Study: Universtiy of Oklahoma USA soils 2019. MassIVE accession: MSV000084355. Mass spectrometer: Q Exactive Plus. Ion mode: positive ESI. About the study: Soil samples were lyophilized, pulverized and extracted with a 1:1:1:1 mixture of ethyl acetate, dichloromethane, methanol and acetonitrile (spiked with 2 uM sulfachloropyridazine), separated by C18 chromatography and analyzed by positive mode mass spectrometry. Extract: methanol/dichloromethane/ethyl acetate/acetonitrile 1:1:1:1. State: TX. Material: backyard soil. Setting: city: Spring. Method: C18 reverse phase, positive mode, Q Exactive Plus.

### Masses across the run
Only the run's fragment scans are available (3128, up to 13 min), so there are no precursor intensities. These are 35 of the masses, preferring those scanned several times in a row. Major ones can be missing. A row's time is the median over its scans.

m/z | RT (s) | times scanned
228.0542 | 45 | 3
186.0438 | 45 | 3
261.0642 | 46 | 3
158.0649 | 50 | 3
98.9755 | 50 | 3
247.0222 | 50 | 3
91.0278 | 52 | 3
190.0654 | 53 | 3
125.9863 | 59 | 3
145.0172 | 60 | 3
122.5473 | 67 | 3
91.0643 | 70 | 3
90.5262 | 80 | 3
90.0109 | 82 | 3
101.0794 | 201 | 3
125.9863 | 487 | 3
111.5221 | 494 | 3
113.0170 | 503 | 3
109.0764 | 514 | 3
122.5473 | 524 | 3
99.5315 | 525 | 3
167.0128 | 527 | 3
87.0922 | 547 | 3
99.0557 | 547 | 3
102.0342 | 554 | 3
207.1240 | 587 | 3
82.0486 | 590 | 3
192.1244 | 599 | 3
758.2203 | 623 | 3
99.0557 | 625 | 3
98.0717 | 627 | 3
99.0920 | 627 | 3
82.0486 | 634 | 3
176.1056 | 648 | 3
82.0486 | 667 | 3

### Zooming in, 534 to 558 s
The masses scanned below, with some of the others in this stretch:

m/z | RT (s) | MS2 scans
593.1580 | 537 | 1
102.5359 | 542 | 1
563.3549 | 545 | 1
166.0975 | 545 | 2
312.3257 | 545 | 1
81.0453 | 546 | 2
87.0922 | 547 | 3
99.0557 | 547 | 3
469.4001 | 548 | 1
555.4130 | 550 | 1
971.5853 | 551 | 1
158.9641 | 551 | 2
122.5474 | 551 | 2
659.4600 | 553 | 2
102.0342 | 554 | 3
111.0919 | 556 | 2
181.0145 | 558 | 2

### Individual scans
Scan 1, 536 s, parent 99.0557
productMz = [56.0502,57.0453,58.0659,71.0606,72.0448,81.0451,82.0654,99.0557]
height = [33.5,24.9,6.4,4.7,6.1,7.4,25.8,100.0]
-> Ion formula probably C4H7N2O+. Confidence 0.68.
Assigned peaks: 56.0502 C3H6N+ (loss of HNCO); 57.0453 C2H5N2+ (loss of C2H2O); 71.0606 C3H7N2+ (loss of CO); 72.0448 C3H6NO+ (loss of HCN); 81.0451 C4H5N2+ (loss of H2O); 99.0557 C4H7N2O+ (precursor)

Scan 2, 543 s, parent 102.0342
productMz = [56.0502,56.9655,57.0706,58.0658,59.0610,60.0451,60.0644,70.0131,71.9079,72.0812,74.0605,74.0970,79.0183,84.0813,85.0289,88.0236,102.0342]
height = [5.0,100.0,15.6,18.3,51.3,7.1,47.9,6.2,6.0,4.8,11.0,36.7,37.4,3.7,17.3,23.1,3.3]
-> No confident formula. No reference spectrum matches.

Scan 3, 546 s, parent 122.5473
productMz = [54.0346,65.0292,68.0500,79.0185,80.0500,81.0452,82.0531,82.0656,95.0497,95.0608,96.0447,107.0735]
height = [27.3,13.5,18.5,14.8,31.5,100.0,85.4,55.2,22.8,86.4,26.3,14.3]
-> No confident formula. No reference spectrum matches.

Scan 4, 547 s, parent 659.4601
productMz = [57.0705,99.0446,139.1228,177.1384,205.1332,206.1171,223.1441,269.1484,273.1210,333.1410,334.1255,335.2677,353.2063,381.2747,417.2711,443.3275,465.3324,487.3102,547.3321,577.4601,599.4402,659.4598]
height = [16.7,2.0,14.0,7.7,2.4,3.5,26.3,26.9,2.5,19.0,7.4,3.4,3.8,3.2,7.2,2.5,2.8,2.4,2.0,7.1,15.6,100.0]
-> Ion formula probably C36H64N2NaO7+. Confidence 0.59.
Assigned peaks: 57.0705 C4H9+; 99.0446 C5H7O2+; 139.1228 C8H15N2+; 177.1384 C11H17N2+; 223.1441 C12H19N2O2+; 273.1210 C13H18N2NaO3+; 417.2711 C22H38N2NaO4+; 547.3321 C28H48N2NaO7+ (loss of C8H16); 599.4402 C34H60N2NaO5+ (loss of C2H4O2); 659.4598 C36H64N2NaO7+ (precursor)

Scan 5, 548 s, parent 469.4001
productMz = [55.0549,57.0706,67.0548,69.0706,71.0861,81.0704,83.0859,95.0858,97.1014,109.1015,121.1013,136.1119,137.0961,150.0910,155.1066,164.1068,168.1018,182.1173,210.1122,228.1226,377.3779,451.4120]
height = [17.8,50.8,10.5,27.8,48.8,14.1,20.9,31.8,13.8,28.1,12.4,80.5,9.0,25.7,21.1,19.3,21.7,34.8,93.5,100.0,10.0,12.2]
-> Ion formula probably C27H53N2O4+. Confidence 0.56.
Assigned peaks: 55.0549 C4H7+; 57.0706 C4H9+; 67.0548 C5H7+; 69.0706 C5H9+; 71.0861 C5H11+; 81.0704 C6H9+; 83.0859 C6H11+; 95.0858 C7H11+; 97.1014 C7H13+; 109.1015 C8H13+; 121.1013 C9H13+; 136.1119 C9H14N+; 137.0961 C9H13O+; 150.0910 C9H12NO+; 155.1066 C9H15O2+; 164.1068 C10H14NO+; 168.1018 C9H14NO2+; 182.1173 C10H16NO2+; 210.1122 C11H16NO3+; 228.1226 C11H18NO4+; 377.3779 C26H49O+ (loss of CH4N2O3)

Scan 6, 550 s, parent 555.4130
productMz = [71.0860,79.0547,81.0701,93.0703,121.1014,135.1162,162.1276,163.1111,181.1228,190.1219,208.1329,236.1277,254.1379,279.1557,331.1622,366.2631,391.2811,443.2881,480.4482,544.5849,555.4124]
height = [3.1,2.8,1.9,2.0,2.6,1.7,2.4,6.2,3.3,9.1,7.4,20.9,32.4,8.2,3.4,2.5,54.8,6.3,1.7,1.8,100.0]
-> Low-mass fragments fit 79.0547 C6H7+, 71.0860 C5H11+. No confident formula. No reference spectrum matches.

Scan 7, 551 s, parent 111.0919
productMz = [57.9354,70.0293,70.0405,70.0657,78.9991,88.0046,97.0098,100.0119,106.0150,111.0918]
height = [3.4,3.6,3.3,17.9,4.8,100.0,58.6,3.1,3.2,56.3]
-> Ion formula probably C6H11N2+. This spectrum alone may not be enough to confirm it. Much of the strong signal is not assigned to this ion.

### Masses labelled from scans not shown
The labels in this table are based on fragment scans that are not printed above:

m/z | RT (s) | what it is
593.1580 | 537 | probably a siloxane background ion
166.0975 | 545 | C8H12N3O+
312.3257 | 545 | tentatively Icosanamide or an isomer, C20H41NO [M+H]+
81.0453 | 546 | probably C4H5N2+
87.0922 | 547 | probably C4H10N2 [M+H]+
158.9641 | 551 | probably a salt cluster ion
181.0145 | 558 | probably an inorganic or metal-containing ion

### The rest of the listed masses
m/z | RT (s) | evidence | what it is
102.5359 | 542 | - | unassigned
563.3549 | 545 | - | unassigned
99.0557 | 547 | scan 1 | tentatively C4H7N2O+
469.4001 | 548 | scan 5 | tentatively C27H53N2O4+
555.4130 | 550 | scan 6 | unassigned
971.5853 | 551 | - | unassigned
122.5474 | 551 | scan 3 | unassigned
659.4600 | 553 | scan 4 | tentatively C36H64N2NaO7+
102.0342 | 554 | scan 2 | unassigned
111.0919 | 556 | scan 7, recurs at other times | tentatively C6H11N2+ (the spectrum may be mixed) (perhaps background, or a peak's tail)